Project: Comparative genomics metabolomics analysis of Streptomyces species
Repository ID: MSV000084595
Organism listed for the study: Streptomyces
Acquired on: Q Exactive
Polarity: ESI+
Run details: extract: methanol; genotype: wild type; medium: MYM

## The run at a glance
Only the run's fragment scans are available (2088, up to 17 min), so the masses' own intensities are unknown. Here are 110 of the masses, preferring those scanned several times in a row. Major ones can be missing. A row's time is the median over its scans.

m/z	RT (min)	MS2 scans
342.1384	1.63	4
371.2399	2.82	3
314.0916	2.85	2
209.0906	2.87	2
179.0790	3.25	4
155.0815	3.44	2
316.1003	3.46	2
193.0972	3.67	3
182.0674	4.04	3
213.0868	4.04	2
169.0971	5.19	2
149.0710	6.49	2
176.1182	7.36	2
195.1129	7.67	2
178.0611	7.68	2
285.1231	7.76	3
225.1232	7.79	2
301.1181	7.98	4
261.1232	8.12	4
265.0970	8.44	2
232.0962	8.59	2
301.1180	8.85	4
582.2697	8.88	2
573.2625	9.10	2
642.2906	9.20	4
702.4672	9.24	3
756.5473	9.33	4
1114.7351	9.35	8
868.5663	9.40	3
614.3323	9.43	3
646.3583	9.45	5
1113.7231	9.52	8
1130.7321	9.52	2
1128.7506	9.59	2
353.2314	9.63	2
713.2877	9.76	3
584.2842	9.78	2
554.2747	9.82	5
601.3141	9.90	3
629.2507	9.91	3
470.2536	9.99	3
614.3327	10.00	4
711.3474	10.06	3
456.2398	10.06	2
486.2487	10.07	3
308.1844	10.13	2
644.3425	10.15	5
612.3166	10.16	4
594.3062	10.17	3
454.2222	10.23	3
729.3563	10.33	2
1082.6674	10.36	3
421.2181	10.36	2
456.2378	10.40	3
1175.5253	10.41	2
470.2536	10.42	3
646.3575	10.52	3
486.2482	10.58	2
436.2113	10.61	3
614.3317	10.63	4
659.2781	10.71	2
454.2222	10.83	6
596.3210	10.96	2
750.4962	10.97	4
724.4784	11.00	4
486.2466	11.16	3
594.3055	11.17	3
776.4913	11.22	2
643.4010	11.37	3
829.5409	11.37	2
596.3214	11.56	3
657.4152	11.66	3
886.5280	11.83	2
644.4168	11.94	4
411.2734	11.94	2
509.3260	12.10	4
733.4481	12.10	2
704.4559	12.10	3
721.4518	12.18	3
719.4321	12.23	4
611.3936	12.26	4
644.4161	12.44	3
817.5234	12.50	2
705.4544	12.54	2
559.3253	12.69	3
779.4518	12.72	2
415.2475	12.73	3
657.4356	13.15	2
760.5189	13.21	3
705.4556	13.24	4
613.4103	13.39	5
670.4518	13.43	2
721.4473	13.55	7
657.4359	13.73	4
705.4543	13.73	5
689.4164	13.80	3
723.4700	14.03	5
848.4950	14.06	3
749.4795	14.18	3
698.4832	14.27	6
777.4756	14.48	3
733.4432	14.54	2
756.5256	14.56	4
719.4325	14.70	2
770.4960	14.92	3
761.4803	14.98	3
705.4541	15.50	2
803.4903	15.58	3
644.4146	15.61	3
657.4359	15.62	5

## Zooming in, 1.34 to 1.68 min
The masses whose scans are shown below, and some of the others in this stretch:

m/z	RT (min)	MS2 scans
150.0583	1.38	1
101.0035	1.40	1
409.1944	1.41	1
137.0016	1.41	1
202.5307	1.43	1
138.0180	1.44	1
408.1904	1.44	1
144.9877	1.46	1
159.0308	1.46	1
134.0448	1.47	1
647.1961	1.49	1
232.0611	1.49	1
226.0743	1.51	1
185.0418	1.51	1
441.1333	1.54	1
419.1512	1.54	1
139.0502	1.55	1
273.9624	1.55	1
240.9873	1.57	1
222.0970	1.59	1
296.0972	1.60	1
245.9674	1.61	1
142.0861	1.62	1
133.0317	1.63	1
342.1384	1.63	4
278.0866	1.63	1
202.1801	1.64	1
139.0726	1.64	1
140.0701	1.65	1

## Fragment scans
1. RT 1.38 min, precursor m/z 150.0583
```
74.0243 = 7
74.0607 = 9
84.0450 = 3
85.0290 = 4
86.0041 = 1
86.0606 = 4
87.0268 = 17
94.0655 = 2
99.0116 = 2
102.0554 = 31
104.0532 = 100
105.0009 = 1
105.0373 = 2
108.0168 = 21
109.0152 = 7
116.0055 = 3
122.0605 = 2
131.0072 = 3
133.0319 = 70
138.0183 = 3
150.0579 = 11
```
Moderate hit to Methionine, CSCCC(N)C(=O)O; C5H11NO2S as [M+H]+. The formula is firmer than the structure.
Annotated peaks:
  74.0243 C2H4NO2+ (loss of C3H8S)
  74.0607 C3H8NO+ (loss of C2H4OS)
  84.0450 C4H6NO+
  85.0290 C4H5O2+
  87.0268 C4H7S+ (loss of CH5NO2)
  102.0554 C4H8NO2+ (loss of CH4S)
  104.0532 C4H10NS+ (loss of CH2O2)
  105.0373 C4H9OS+ (loss of CH3NO)
  133.0319 C5H9O2S+ (loss of NH3)
  150.0579 precursor

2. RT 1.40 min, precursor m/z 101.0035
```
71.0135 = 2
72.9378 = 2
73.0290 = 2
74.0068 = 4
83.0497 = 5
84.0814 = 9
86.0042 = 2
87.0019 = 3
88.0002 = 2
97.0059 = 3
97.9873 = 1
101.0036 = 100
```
Unassigned.

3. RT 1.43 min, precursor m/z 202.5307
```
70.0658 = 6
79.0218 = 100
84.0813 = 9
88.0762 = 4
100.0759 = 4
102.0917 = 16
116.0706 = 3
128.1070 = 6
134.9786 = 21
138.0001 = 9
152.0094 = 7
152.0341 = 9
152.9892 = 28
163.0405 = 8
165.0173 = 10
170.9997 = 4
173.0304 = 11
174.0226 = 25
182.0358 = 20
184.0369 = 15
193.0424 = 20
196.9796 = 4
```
Unassigned.

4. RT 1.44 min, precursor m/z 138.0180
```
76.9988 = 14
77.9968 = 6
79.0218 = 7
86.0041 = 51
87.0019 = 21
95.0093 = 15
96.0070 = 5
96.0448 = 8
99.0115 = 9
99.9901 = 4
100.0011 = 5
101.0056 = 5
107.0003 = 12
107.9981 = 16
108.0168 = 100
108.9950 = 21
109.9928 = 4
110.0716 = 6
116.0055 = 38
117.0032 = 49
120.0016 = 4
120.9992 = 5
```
Not annotated.

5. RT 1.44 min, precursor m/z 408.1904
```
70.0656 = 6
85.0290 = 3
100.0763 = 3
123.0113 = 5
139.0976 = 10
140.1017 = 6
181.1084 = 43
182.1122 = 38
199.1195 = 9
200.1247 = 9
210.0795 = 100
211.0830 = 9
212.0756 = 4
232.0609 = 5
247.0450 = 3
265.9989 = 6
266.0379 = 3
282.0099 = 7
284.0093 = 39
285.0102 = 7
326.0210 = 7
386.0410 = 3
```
Small ions: 139.0976 C6H11N4+, 70.0656 C4H8N+.

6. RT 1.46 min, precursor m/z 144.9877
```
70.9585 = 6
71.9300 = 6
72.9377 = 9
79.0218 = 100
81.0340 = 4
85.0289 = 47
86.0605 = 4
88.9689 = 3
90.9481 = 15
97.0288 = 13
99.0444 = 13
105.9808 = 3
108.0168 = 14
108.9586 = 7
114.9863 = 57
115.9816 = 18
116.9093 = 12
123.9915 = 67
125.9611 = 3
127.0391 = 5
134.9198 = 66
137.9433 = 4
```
Unassigned.

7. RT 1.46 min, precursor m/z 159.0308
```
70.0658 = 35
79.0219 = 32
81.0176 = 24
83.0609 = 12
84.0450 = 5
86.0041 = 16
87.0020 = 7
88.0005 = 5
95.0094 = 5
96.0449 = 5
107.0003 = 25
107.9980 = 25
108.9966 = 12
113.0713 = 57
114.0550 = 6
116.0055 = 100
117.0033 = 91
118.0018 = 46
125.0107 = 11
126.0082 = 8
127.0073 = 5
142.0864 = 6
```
Small ions: 96.0449 C5H6NO+, 83.0609 C4H7N2+.

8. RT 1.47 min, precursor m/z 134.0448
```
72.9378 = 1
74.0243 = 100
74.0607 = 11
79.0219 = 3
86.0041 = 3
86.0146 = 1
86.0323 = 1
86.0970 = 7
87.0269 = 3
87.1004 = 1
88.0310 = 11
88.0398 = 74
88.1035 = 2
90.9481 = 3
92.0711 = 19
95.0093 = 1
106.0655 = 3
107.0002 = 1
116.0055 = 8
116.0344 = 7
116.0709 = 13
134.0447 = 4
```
Tentatively Aspartic acid, NC(CC(=O)O)C(=O)O (C4H7NO4, [M+H]+). The call may need more than this one scan.
Structure candidates for C4H7NO4 [M+H]+, most likely first:
  Aspartic acid, NC(CC(=O)O)C(=O)O (0.67)
  other (0.33)
Annotated peaks:
  74.0243 C2H4NO2+ (loss of C2H4O2)
  88.0398 C3H6NO2+ (loss of CH2O2)
  116.0344 C4H6NO3+ (loss of H2O)
  134.0447 precursor

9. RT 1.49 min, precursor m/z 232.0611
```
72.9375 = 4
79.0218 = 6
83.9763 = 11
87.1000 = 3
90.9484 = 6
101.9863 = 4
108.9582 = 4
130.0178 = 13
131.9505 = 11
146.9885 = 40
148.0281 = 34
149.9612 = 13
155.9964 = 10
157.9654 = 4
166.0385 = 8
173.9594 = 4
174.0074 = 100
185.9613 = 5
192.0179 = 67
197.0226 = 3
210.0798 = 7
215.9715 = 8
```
The ion is C7H15NNaO4S+. This scan alone may not settle the call. Some main peaks are unassigned, so the spectrum may be mixed.

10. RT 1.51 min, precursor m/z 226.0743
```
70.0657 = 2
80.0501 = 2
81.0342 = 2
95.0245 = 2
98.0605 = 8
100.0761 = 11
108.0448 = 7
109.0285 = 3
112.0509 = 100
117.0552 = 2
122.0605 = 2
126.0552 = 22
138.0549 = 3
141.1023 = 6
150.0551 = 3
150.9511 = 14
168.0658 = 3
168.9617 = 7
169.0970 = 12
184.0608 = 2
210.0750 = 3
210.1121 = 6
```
The ion is C7H16NO5S+. This scan alone may not settle the call.

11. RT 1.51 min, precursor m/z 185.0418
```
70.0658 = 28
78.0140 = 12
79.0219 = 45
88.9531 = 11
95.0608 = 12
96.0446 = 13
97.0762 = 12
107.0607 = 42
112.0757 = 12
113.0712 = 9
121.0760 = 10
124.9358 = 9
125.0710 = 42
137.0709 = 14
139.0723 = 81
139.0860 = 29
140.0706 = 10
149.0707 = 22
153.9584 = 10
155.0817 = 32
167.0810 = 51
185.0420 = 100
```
No annotation.

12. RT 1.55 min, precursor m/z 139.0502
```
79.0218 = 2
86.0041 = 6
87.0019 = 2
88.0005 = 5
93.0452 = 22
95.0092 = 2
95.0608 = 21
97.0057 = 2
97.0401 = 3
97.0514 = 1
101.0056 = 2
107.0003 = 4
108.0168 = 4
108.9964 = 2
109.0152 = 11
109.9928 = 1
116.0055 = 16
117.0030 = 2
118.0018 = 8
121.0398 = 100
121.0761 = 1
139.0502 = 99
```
Tentatively Urocanic acid, O=C(O)C=Cc1cnc[nH]1 (C6H6N2O2, [M+H]+).
Structure candidates for C6H6N2O2 [M+H]+, most likely first:
  Urocanic acid, O=C(O)C=Cc1cnc[nH]1 (0.67)
  2-(1H-pyrimidin-6-ylidene)acetic acid, O=C(O)C=C1C=CN=CN1 (0.13)
  OC(O)=CC=C1N=CC=N1 (in silico) (0.03)
  other (0.17)
Annotated peaks:
  93.0452 C5H5N2+ (loss of CH2O2)
  95.0608 C5H7N2+ (loss of CO2)
  109.0152 C5H3NO2+•
  121.0398 C6H5N2O+ (loss of H2O)
  139.0502 precursor

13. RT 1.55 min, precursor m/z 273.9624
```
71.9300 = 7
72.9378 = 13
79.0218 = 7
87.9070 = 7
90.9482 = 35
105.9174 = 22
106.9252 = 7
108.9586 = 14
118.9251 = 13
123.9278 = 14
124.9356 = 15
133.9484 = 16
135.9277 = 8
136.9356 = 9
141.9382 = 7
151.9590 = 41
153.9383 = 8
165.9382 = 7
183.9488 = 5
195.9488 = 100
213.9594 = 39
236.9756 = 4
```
Reads as inorganic or metal-containing ion.

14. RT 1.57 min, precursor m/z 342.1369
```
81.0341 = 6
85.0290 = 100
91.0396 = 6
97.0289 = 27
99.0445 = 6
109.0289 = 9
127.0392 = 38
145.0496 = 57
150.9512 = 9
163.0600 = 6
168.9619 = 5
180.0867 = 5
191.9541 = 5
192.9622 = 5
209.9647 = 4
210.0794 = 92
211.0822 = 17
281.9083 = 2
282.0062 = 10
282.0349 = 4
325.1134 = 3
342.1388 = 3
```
Level 4: C16H24NO5S+.
Annotated peaks:
  81.0341 C5H5O+
  85.0290 C4H5O2+
  91.0396 C3H7O3+
  97.0289 C5H5O2+
  99.0445 C5H7O2+
  109.0289 C6H5O2+
  127.0392 C6H7O3+
  145.0496 C6H9O4+
  163.0600 C6H11O5+
  180.0867 C6H14NO5+
  210.0794 C7H16NO4S+
  342.1388 precursor

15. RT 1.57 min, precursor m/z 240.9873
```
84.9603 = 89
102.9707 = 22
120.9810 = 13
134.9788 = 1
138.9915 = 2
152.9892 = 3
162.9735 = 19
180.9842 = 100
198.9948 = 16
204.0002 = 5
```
Reads as inorganic or metal-containing ion.

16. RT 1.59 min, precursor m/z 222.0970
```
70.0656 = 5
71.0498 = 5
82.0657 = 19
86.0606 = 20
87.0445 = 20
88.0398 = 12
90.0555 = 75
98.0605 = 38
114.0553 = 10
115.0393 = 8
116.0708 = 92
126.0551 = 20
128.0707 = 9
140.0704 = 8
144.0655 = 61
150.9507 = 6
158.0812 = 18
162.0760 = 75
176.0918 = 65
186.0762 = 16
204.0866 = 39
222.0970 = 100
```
Likely formula C8H15NO6 ([M+H]+, ion C8H16NO6+).
Annotated peaks:
  70.0656 C4H8N+
  71.0498 C4H7O+
  82.0657 C5H8N+
  86.0606 C4H8NO+
  87.0445 C4H7O2+
  88.0398 C3H6NO2+
  90.0555 C3H8NO2+
  98.0605 C5H8NO+
  114.0553 C5H8NO2+
  115.0393 C5H7O3+
  116.0708 C5H10NO2+
  126.0551 C6H8NO2+
  128.0707 C6H10NO2+ (loss of C2H6O4)
  140.0704 C7H10NO2+
  144.0655 C6H10NO3+ (loss of C2H6O3)
  158.0812 C7H12NO3+ (loss of CH2O2 + H2O)
  162.0760 C6H12NO4+ (loss of C2H4O2)
  176.0918 C7H14NO4+ (loss of CH2O2)
  186.0762 C8H12NO4+ (loss of 2 H2O)
  204.0866 C8H14NO5+ (loss of H2O)
  222.0970 precursor

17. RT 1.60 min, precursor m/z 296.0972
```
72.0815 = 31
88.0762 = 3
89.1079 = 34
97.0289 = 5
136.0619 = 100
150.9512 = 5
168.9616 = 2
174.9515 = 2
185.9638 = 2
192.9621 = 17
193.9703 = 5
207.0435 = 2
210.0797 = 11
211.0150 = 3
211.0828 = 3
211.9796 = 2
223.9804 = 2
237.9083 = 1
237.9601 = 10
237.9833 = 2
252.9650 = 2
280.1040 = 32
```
Tentative composition C10H18NO9+. This ion alone may not settle the call.

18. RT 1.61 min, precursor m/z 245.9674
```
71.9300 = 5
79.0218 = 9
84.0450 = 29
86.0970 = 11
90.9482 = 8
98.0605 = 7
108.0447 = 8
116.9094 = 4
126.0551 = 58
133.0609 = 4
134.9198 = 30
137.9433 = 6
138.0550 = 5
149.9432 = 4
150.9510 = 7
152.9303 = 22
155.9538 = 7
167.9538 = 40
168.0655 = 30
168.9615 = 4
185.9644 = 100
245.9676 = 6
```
Reads as inorganic or metal-containing ion.

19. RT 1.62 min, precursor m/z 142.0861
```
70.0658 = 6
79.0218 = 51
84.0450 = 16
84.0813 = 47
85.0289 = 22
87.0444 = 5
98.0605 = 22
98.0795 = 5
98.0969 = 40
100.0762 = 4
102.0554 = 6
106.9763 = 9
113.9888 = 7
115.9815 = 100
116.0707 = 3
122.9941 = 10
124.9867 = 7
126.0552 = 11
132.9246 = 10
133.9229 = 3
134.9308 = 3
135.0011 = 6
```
Tentative composition C7H12NO2+.
Annotated peaks:
  70.0658 C4H8N+ (loss of C3H4O2)
  84.0450 C4H6NO+ (loss of C3H6O)
  84.0813 C5H10N+ (loss of C2H2O2)
  85.0289 C4H5O2+ (loss of C3H7N)
  87.0444 C4H7O2+ (loss of C3H5N)
  98.0605 C5H8NO+ (loss of C2H4O)
  98.0969 C6H12N+ (loss of CO2)
  100.0762 C5H10NO+ (loss of C2H2O)
  102.0554 C4H8NO2+ (loss of C3H4)
  126.0552 C6H8NO2+ (loss of CH4)

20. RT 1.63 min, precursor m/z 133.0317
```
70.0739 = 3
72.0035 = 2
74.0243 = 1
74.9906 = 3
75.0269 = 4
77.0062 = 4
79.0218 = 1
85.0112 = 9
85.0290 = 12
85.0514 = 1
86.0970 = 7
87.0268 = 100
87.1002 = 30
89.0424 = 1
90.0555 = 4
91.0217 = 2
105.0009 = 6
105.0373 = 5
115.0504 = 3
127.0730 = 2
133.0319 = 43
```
Likely formula C5H8O2S ([M+H]+, ion C5H9O2S+).
Structure candidates for C5H8O2S [M+H]+, most likely first:
  3-methylsulfanyloxolan-2-one, CSC1CCOC1=O (0.49)
  C=CCOC(=O)SC (in silico) (0.04)
  other (0.47)
Annotated peaks:
  75.0269 C3H7S+ (loss of C2H2O2)
  85.0112 C4H5S+ (loss of CH4O2)
  85.0290 C4H5O2+ (loss of CH4S)
  87.0268 C4H7S+ (loss of CH2O2)
  105.0009 C3H5O2S+ (loss of C2H4)
  105.0373 C4H9OS+ (loss of CO)
  133.0319 precursor

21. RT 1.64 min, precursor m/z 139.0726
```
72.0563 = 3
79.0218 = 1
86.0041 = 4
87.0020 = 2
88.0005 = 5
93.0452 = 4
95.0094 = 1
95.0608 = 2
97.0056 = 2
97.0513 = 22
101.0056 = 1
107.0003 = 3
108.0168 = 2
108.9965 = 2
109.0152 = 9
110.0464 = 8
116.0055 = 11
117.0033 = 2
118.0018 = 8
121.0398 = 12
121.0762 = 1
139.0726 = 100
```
The ion is C4H7N6+. Possibly formed in the source.

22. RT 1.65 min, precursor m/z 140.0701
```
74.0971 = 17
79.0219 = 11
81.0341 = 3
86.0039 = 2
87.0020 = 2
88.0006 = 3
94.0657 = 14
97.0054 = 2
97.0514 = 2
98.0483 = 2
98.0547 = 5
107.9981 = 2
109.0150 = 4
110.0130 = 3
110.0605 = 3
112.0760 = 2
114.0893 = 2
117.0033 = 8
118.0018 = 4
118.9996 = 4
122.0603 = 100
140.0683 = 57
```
Mass differences fit H2O to 122.0603, CH2O2 to 94.0657. Small ions: 122.0603 C7H8NO+, 94.0657 C6H8N+, 74.0971 C4H12N+.

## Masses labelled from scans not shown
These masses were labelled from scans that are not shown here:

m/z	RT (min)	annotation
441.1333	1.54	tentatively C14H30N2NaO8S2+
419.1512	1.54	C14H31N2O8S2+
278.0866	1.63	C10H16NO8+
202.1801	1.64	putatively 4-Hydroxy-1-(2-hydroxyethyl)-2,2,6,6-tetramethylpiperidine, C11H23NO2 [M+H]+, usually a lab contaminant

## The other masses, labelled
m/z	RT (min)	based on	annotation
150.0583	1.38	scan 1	tentatively Methionine or an isomer, C5H11NO2S [M+H]+
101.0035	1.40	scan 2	not assigned
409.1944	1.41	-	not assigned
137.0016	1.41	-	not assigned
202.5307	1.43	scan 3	not assigned
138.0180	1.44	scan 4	not assigned
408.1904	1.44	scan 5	not assigned
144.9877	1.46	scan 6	not assigned
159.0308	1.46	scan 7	not assigned
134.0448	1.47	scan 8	tentatively Aspartic acid, C4H7NO4 [M+H]+
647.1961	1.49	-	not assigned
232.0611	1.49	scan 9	probably C7H15NNaO4S+ (the spectrum may be mixed)
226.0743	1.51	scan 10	probably C7H16NO5S+
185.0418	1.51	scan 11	not assigned
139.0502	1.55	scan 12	tentatively Urocanic acid, C6H6N2O2 [M+H]+
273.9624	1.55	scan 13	probably an inorganic or metal-containing ion
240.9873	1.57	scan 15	probably an inorganic or metal-containing ion
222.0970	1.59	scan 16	probably C8H15NO6 [M+H]+
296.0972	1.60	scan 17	tentatively C10H18NO9+
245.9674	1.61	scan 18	probably an inorganic or metal-containing ion
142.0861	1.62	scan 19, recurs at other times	tentatively C7H12NO2+ (perhaps background, or a peak's tail)
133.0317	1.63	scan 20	probably C5H8O2S [M+H]+
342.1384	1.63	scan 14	C16H24NO5S+
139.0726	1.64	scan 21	probably C4H7N6+
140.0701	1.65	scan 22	not assigned